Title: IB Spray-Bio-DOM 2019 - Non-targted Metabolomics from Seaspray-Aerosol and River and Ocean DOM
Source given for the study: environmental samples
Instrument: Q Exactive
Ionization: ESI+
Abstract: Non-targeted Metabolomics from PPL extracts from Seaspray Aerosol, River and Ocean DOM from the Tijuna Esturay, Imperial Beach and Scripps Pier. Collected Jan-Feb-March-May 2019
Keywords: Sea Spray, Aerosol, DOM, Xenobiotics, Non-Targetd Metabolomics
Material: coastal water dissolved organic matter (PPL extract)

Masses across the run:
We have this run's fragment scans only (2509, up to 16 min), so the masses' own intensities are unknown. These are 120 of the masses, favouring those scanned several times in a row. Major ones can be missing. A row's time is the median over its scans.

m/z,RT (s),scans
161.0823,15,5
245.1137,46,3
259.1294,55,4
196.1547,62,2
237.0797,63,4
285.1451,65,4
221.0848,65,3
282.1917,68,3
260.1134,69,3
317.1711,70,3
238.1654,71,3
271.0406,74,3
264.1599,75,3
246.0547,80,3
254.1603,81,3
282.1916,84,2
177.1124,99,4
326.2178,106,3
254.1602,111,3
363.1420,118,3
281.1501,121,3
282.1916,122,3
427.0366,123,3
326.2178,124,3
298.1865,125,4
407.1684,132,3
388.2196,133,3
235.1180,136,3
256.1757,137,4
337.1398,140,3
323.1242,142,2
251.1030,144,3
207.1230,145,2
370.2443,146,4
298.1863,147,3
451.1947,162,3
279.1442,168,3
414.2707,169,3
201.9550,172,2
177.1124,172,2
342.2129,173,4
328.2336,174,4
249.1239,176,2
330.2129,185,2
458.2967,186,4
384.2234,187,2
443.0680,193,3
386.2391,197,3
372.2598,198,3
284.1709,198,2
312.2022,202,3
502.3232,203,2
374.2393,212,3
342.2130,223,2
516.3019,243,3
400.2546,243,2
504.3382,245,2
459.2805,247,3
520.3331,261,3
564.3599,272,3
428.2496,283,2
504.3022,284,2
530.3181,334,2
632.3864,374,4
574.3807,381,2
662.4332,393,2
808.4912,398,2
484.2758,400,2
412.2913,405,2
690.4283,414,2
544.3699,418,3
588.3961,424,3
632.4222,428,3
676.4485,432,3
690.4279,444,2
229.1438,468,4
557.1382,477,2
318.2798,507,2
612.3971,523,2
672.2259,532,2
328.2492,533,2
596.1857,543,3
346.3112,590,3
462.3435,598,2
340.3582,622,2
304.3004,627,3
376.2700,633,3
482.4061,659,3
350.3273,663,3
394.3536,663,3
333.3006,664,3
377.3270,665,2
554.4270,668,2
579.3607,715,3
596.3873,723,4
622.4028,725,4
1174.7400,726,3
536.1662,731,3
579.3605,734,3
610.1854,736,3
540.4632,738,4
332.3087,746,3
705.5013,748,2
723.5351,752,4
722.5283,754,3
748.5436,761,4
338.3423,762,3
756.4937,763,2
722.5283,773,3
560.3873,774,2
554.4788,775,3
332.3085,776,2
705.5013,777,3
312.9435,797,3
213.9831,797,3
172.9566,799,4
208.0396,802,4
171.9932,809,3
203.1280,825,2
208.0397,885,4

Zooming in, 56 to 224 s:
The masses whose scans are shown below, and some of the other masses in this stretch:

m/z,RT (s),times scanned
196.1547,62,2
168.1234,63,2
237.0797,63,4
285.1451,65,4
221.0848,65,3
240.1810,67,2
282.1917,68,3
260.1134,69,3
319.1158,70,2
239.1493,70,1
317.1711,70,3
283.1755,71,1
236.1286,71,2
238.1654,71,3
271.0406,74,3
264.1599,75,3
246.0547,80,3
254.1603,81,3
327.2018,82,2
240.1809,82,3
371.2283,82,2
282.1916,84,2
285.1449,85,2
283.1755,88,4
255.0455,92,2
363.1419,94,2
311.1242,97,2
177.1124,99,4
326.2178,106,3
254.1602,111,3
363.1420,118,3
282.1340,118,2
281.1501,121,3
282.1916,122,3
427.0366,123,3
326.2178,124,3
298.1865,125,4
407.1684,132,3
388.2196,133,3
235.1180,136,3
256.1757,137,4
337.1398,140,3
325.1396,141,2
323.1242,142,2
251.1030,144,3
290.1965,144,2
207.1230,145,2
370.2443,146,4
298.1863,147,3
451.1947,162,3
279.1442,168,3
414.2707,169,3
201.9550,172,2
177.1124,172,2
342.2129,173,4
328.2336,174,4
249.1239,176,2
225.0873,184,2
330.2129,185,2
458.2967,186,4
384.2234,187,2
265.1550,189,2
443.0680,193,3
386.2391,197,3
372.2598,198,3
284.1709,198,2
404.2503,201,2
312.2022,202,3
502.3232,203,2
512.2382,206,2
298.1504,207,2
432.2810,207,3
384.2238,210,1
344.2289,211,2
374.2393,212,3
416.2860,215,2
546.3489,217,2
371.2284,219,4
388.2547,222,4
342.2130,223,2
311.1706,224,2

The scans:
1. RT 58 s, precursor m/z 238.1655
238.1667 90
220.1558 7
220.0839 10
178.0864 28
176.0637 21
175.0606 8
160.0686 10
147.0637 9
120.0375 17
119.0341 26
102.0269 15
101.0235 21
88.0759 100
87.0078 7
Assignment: Peaks explained: 119.0341 C4H7O4+, 101.0235 C4H5O3+, 88.0759 C4H10NO+, 87.0078 C3H3O3+. Likely formula C10H23NO5 ([M+H]+, ion C10H24NO5+).

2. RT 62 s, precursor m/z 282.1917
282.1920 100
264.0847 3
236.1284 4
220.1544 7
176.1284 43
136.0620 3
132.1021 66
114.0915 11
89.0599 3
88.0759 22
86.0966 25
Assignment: Fragment formulas: 176.1284 C8H18NO3+, 132.1021 C6H14NO2+, 88.0759 C4H10NO+, 86.0966 C5H12N+. Composition C12H28NO6+; not identified further.

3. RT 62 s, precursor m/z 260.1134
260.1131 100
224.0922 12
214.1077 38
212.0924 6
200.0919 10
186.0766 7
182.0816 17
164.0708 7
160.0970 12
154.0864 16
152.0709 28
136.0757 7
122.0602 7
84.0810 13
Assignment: Assigned product ions: 214.1077 C10H16NO4+, 152.0709 C8H10NO2+. Likely formula C11H17NO6 ([M+H]+, ion C11H18NO6+).

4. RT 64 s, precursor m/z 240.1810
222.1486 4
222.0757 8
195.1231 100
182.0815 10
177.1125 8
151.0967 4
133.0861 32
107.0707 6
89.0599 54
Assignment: Fragments: 195.1231 C8H19O5+, 177.1125 C8H17O4+, 151.0967 C6H15O4+, 107.0707 C4H11O3+, 89.0599 C4H9O2+. Likely formula C10H22O5 ([M+NH4]+, ion C10H26NO5+).
Candidates for C10H22O5 [M+NH4]+, with the chance of each: 3,6,9,12-Tetraoxatetradecan-1-ol, CCOCCOCCOCCOCCO 0.43; something else 0.57

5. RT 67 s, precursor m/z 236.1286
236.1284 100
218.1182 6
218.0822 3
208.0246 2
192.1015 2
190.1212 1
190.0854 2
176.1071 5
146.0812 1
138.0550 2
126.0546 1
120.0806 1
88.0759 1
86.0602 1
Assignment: Composition C13H18NO3+; not identified further.

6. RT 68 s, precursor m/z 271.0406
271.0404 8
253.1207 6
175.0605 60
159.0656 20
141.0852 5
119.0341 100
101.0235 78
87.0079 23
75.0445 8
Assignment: Fragments with one fitting formula: 75.0445 C3H7O2+. Formula candidates: C8H16O6PS+ 0.15.

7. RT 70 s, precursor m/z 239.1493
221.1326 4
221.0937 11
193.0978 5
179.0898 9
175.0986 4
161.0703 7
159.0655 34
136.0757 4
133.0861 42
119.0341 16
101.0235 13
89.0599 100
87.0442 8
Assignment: Assigned product ions: 159.0655 C7H11O4+, 89.0599 C4H9O2+. Likely formula C10H22O6 ([M+H]+, ion C10H23O6+).
Candidates for C10H22O6 [M+H]+, with the chance of each: pentaethylene glycol, OCCOCCOCCOCCOCCO 0.40; something else 0.60

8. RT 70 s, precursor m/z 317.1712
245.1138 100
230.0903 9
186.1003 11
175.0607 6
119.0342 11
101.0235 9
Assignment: Peaks explained: 245.1138 C10H17N2O5+, 119.0342 C4H7O4+. Likely formula C14H24N2O6 ([M+H]+, ion C14H25N2O6+).

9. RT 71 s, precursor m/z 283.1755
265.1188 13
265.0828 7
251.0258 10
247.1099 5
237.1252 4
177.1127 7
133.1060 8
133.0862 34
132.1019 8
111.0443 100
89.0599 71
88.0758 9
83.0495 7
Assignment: Assigned ions: 177.1127 C8H17O4+, 111.0443 C6H7O2+, 89.0599 C4H9O2+, 83.0495 C5H7O+. [M+H]+ of C12H26O7, probably Hexaethylene glycol, OCCOCCOCCOCCOCCOCCO. Likely class: Organooxygen compounds.
Candidates for C12H26O7 [M+H]+, with the chance of each: Hexaethylene glycol, OCCOCCOCCOCCOCCOCCO 0.77; something else 0.23

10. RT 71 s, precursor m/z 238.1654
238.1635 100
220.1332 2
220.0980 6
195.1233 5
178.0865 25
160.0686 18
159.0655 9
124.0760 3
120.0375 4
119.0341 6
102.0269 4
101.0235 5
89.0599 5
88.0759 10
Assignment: Fragments with one fitting formula: 89.0599 C4H9O2+, 88.0759 C4H10NO+. Possible markers: 89.0599 (polyethylene glycol unit).

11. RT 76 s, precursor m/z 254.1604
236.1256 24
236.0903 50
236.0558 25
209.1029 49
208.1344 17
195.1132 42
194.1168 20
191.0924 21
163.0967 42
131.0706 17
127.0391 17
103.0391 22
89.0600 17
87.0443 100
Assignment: Precursor loses C2H7N to 209.1029, C3H9NO2 to 163.0967. Likely formula C10H20O6 ([M+NH4]+, ion C10H24NO6+). This scan alone may not settle the call.

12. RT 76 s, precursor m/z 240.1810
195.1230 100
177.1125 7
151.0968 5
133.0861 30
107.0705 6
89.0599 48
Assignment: Precursor loses C2H7N to 195.1230. Peaks explained: 195.1230 C8H19O5+, 177.1125 C8H17O4+, 107.0705 C4H11O3+, 89.0599 C4H9O2+. [M+NH4]+ of C10H22O5, probably 3,6,9,12-Tetraoxatetradecan-1-ol, CCOCCOCCOCCOCCO. Likely class: Organooxygen compounds.
Candidates for C10H22O5 [M+NH4]+, with the chance of each: 3,6,9,12-Tetraoxatetradecan-1-ol, CCOCCOCCOCCOCCO 0.73; something else 0.27

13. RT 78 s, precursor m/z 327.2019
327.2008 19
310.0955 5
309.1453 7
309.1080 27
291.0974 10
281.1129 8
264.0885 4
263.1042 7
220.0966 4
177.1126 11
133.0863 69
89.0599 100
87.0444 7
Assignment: C14H30O8, seen as [M+H]+; assigned to heptaethylene glycol, OCCOCCOCCOCCOCCOCCOCCO. Likely class: Organooxygen compounds. This scan alone may not settle the call.
Candidates for C14H30O8 [M+H]+, with the chance of each: heptaethylene glycol, OCCOCCOCCOCCOCCOCCOCCO 0.92; something else 0.08

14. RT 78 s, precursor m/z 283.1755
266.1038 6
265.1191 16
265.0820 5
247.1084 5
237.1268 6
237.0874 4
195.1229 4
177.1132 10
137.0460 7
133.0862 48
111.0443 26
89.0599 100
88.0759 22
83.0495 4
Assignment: Assigned product ions: 111.0443 C6H7O2+, 89.0599 C4H9O2+. [M+H]+ of C12H26O7; best candidate, uncertain: Hexaethylene glycol, OCCOCCOCCOCCOCCOCCO.
Candidates for C12H26O7 [M+H]+, with the chance of each: Hexaethylene glycol, OCCOCCOCCOCCOCCOCCO 0.56; something else 0.44

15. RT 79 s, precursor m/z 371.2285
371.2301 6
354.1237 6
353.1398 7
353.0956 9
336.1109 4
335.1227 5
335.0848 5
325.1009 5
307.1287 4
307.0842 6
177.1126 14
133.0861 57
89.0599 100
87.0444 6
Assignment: Peaks explained: 177.1126 C8H17O4+, 89.0599 C4H9O2+, 87.0444 C4H7O2+. [M+H]+ of C16H34O9, probably Octaethylene glycol, OCCOCCOCCOCCOCCOCCOCCOCCO.
Candidates for C16H34O9 [M+H]+, with the chance of each: Octaethylene glycol, OCCOCCOCCOCCOCCOCCOCCOCCO 0.72; something else 0.28

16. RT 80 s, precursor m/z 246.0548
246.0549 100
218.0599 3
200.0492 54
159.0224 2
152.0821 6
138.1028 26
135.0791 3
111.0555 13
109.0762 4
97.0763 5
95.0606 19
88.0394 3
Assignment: Precursor loses CH2O2 to 200.0492. Ion formula probably C8H12N3O4S+. This scan alone may not settle the call.

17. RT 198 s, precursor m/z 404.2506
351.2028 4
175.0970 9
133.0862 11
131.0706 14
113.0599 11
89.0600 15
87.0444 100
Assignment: Ion formula probably C16H38NO10+. Another ion of the same compound would help confirm this.

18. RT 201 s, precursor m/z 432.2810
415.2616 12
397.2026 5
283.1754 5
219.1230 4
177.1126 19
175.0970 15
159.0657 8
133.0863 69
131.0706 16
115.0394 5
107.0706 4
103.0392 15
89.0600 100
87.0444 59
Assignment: Fragments: 177.1126 C8H17O4+, 131.0706 C6H11O3+, 89.0600 C4H9O2+, 87.0444 C4H7O2+. [M+NH4]+ of C18H38O10; best candidate, uncertain: Nonaethylene glycol, OCCOCCOCCOCCOCCOCCOCCOCCOCCO.
Candidates for C18H38O10 [M+NH4]+, with the chance of each: Nonaethylene glycol, OCCOCCOCCOCCOCCOCCOCCOCCOCCO 0.69; something else 0.31

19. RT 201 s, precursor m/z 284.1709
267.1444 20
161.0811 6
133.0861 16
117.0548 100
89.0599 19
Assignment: Precursor loses NH3 to 267.1444. [M+NH4]+ of C11H22O7; best candidate, uncertain: COC(=O)COCCOCCOCCOCCO. Likely class: Carboxylic acids and derivatives.
Candidates for C11H22O7 [M+NH4]+, with the chance of each: COC(=O)COCCOCCOCCOCCO 0.69; something else 0.31

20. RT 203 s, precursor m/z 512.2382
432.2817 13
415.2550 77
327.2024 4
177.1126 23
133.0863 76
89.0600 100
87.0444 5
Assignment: Precursor loses SO3 to 432.2817. Assigned product ions: 415.2550 C18H39O10+, 177.1126 C8H17O4+, 89.0600 C4H9O2+. [M+NH4]+ of C18H38O13S, probably O=S(=O)(O)OCCOCCOCCOCCOCCOCCOCCOCCOCCO.
Candidates for C18H38O13S [M+NH4]+, with the chance of each: O=S(=O)(O)OCCOCCOCCOCCOCCOCCOCCOCCOCCO 0.72; something else 0.28

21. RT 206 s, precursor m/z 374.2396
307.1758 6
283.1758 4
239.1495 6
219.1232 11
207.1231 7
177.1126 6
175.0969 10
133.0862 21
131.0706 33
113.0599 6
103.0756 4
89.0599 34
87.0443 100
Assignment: Fragments: 175.0969 C8H15O4+, 131.0706 C6H11O3+, 89.0599 C4H9O2+, 87.0443 C4H7O2+. Ion formula probably C15H36NO9+.
Candidates for C15H32O9 [M+NH4]+, with the chance of each: COC(O)COCCOCCOCCOCCOCCOCCO 0.41; something else 0.59

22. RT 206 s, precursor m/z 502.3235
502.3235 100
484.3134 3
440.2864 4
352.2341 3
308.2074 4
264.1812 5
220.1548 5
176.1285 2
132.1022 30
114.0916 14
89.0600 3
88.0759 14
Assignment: Assigned ions: 132.1022 C6H14NO2+, 88.0759 C4H10NO+. Ion formula probably C22H48NO11+.

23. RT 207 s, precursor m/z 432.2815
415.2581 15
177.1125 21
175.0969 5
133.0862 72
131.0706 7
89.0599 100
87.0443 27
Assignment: Fragment formulas: 177.1125 C8H17O4+, 131.0706 C6H11O3+, 89.0599 C4H9O2+, 87.0443 C4H7O2+. [M+NH4]+ of C18H38O10, probably Nonaethylene glycol, OCCOCCOCCOCCOCCOCCOCCOCCOCCO. Likely class: Organooxygen compounds.
Candidates for C18H38O10 [M+NH4]+, with the chance of each: Nonaethylene glycol, OCCOCCOCCOCCOCCOCCOCCOCCOCCO 0.72; something else 0.28

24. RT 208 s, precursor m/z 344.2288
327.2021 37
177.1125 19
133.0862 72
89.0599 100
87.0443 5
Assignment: Precursor loses NH3 to 327.2021. Assigned product ions: 327.2021 C14H31O8+, 89.0599 C4H9O2+. [M+NH4]+ of C14H30O8; best candidate, uncertain: heptaethylene glycol, OCCOCCOCCOCCOCCOCCOCCO.
Candidates for C14H30O8 [M+NH4]+, with the chance of each: heptaethylene glycol, OCCOCCOCCOCCOCCOCCOCCO 0.56; something else 0.44

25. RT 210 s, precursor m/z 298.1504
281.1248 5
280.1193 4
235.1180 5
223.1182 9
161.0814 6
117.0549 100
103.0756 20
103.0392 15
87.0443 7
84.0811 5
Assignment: Fragments: 223.1182 C9H19O6+, 117.0549 C5H9O3+, 103.0756 C5H11O2+, 103.0392 C4H7O3+. [M+NH4]+ of C11H20O8; best candidate, uncertain: COC(=O)COCCOCCOCCOCC(=O)O.
Candidates for C11H20O8 [M+NH4]+, with the chance of each: COC(=O)COCCOCCOCCOCC(=O)O 0.57; something else 0.43

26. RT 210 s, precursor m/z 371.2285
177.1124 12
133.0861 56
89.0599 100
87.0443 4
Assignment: [M+H]+ of C16H34O9; best candidate, uncertain: Octaethylene glycol, OCCOCCOCCOCCOCCOCCOCCOCCO. Likely class: Organooxygen compounds.
Candidates for C16H34O9 [M+H]+, with the chance of each: Octaethylene glycol, OCCOCCOCCOCCOCCOCCOCCOCCO 0.70; something else 0.30

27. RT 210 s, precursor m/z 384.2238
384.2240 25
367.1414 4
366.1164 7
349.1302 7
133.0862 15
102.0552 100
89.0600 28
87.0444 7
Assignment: Fragments: 102.0552 C4H8NO2+, 89.0600 C4H9O2+, 87.0444 C4H7O2+. Likely formula C16H33NO9 ([M+H]+, ion C16H34NO9+).

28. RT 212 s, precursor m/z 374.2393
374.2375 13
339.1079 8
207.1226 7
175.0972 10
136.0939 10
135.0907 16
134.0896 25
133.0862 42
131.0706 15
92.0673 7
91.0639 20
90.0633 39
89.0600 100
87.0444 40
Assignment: Likely formula C15H32O9 ([M+NH4]+, ion C15H36NO9+). Likely class: Organooxygen compounds. This scan alone may not settle the call.
Candidates for C15H32O9 [M+NH4]+, with the chance of each: OCCOCCOCCOCCOCCOCCOCC(O)CO 0.13; something else 0.87

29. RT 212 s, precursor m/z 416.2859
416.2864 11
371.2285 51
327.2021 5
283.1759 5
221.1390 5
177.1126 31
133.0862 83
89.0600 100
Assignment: Precursor loses C2H7N to 371.2285. Assigned ions: 371.2285 C16H35O9+, 283.1759 C12H27O7+, 177.1126 C8H17O4+, 89.0600 C4H9O2+. Likely formula C18H38O9 ([M+NH4]+, ion C18H42NO9+).
Candidates for C18H38O9 [M+NH4]+, with the chance of each: 3,6,9,12,15,18,21,24-octaoxahexacosan-1-ol, CCOCCOCCOCCOCCOCCOCCOCCOCCO 0.41; something else 0.59

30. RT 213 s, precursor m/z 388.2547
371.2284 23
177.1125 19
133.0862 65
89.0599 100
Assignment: Precursor loses NH3 to 371.2284. Assigned ions: 371.2284 C16H35O9+, 177.1125 C8H17O4+, 89.0599 C4H9O2+. [M+NH4]+ of C16H34O9; best candidate, uncertain: Octaethylene glycol, OCCOCCOCCOCCOCCOCCOCCOCCO. Likely class: Organooxygen compounds.
Candidates for C16H34O9 [M+NH4]+, with the chance of each: Octaethylene glycol, OCCOCCOCCOCCOCCOCCOCCOCCO 0.60; something else 0.40

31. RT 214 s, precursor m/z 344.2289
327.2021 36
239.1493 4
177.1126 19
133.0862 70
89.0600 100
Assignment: Precursor loses NH3 to 327.2021. Assigned ions: 327.2021 C14H31O8+, 239.1493 C10H23O6+, 177.1126 C8H17O4+, 89.0600 C4H9O2+. [M+NH4]+ of C14H30O8; probably heptaethylene glycol, OCCOCCOCCOCCOCCOCCOCCO or a near isomer.
Candidates for C14H30O8 [M+NH4]+, with the chance of each: heptaethylene glycol, OCCOCCOCCOCCOCCOCCOCCO 0.12; something else 0.88

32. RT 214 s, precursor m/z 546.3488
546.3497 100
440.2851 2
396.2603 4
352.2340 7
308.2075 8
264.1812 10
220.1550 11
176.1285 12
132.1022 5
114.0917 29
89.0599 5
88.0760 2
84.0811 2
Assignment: Peaks explained: 264.1812 C12H26NO5+, 220.1550 C10H22NO4+, 176.1285 C8H18NO3+, 114.0917 C6H12NO+. Likely formula C24H51NO12 ([M+H]+, ion C24H52NO12+).
Candidates for C24H51NO12 [M+H]+, with the chance of each: OCCOCCOCCOCCOCCOCCNCCOCCOCCOCCOCCOCCO 0.16; OCCOCCOCCOCCNCCOCCOCCOCCOCCOCCOCCOCCO 0.08; OCCOCCOCCOCCOCCNCCOCCOCCOCCOCCOCCOCCO 0.04; something else 0.72

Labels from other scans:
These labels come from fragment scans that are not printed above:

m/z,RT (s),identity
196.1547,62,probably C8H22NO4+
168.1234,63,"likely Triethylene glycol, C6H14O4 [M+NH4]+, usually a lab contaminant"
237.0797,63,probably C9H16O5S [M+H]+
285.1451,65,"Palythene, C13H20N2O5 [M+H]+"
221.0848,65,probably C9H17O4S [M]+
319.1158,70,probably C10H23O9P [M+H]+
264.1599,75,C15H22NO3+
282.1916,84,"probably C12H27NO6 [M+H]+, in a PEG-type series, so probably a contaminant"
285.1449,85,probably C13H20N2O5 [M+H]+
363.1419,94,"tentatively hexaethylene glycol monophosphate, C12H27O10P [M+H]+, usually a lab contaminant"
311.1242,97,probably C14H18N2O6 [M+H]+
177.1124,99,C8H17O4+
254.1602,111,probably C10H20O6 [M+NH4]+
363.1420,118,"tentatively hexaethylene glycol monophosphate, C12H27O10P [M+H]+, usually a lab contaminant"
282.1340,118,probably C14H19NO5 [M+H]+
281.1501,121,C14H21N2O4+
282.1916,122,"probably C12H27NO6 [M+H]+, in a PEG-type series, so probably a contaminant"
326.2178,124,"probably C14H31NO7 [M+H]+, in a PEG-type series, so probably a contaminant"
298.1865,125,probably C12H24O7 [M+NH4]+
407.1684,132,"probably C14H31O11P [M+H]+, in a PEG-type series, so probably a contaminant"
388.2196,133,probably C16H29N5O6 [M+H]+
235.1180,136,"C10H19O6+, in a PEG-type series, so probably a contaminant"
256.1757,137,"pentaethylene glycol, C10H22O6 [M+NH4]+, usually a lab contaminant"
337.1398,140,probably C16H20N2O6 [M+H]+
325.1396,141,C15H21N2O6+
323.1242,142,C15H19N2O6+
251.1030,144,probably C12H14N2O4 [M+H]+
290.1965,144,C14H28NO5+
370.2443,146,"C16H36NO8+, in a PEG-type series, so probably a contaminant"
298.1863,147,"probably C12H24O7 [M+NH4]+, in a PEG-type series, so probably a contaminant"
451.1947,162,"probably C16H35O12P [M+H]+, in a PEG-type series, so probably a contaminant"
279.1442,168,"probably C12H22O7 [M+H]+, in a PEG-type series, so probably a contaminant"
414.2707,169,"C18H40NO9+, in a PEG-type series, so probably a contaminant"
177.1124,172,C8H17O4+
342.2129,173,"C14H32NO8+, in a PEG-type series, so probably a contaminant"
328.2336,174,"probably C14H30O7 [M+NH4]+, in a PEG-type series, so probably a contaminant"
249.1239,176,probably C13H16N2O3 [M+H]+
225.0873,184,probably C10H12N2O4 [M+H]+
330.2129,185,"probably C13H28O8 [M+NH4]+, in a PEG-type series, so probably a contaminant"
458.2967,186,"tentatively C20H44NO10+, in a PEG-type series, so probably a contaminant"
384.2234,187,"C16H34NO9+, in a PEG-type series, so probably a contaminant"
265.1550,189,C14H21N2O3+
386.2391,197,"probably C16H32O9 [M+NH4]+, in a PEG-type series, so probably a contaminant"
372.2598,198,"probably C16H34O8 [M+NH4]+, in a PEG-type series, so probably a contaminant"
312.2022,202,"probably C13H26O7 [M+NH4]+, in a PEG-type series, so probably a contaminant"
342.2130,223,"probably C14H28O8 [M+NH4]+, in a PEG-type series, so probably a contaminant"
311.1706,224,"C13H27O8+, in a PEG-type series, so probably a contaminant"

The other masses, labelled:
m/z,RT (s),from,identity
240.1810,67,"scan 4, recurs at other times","probably C10H22O5 [M+NH4]+ (perhaps background, or a peak's tail)"
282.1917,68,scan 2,"C12H28NO6+, in a PEG-type series, so probably a contaminant"
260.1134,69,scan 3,probably C11H17NO6 [M+H]+
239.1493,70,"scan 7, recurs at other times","probably C10H22O6 [M+H]+ (perhaps background, or a peak's tail)"
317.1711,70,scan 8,probably C14H24N2O6 [M+H]+
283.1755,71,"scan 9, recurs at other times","likely Hexaethylene glycol, C12H26O7 [M+H]+, usually a lab contaminant (perhaps background, or a peak's tail)"
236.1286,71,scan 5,C13H18NO3+
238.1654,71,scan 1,"probably C10H23NO5 [M+H]+, in a PEG-type series, so probably a contaminant"
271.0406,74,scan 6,no label
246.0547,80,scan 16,tentatively C8H12N3O4S+
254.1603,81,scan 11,probably C10H20O6 [M+NH4]+
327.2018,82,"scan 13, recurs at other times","likely heptaethylene glycol, C14H30O8 [M+H]+, usually a lab contaminant (perhaps background, or a peak's tail)"
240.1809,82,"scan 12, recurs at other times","likely 3,6,9,12-Tetraoxatetradecan-1-ol, C10H22O5 [M+NH4]+, usually a lab contaminant (perhaps background, or a peak's tail)"
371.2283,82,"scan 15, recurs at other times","likely Octaethylene glycol, C16H34O9 [M+H]+, usually a lab contaminant (perhaps background, or a peak's tail)"
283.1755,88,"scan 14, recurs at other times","tentatively Hexaethylene glycol, C12H26O7 [M+H]+, usually a lab contaminant (perhaps background, or a peak's tail)"
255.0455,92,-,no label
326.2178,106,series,"probably a PEG-type polymer or detergent, one of a series with steps of C2H4O"
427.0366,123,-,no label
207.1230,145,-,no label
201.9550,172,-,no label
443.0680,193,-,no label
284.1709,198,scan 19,"tentatively COC(=O)COCCOCCOCCOCCO, C11H22O7 [M+NH4]+, usually a lab contaminant"
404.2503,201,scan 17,"tentatively C16H38NO10+, in a PEG-type series, so probably a contaminant"
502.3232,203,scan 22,"tentatively C22H48NO11+, in a PEG-type series, so probably a contaminant"
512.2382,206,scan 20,"likely O=S(=O)(O)OCCOCCOCCOCCOCCOCCOCCOCCOCCO, C18H38O13S [M+NH4]+, usually a lab contaminant"
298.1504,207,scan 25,"tentatively COC(=O)COCCOCCOCCOCC(=O)O, C11H20O8 [M+NH4]+, usually a lab contaminant"
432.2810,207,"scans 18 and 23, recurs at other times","likely Nonaethylene glycol, C18H38O10 [M+NH4]+, usually a lab contaminant (perhaps background, or a peak's tail)"
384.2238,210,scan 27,"probably C16H33NO9 [M+H]+, in a PEG-type series, so probably a contaminant"
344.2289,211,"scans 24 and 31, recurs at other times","likely heptaethylene glycol or an isomer, C14H30O8 [M+NH4]+, usually a lab contaminant (perhaps background, or a peak's tail)"
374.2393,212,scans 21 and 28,"probably C15H32O9 [M+NH4]+, in a PEG-type series, so probably a contaminant"
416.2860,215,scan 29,"probably C18H38O9 [M+NH4]+, in a PEG-type series, so probably a contaminant"
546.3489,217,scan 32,"probably C24H51NO12 [M+H]+, in a PEG-type series, so probably a contaminant"
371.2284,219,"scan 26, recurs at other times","tentatively Octaethylene glycol, C16H34O9 [M+H]+, usually a lab contaminant (perhaps background, or a peak's tail)"
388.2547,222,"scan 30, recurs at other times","tentatively Octaethylene glycol, C16H34O9 [M+NH4]+, usually a lab contaminant (perhaps background, or a peak's tail)"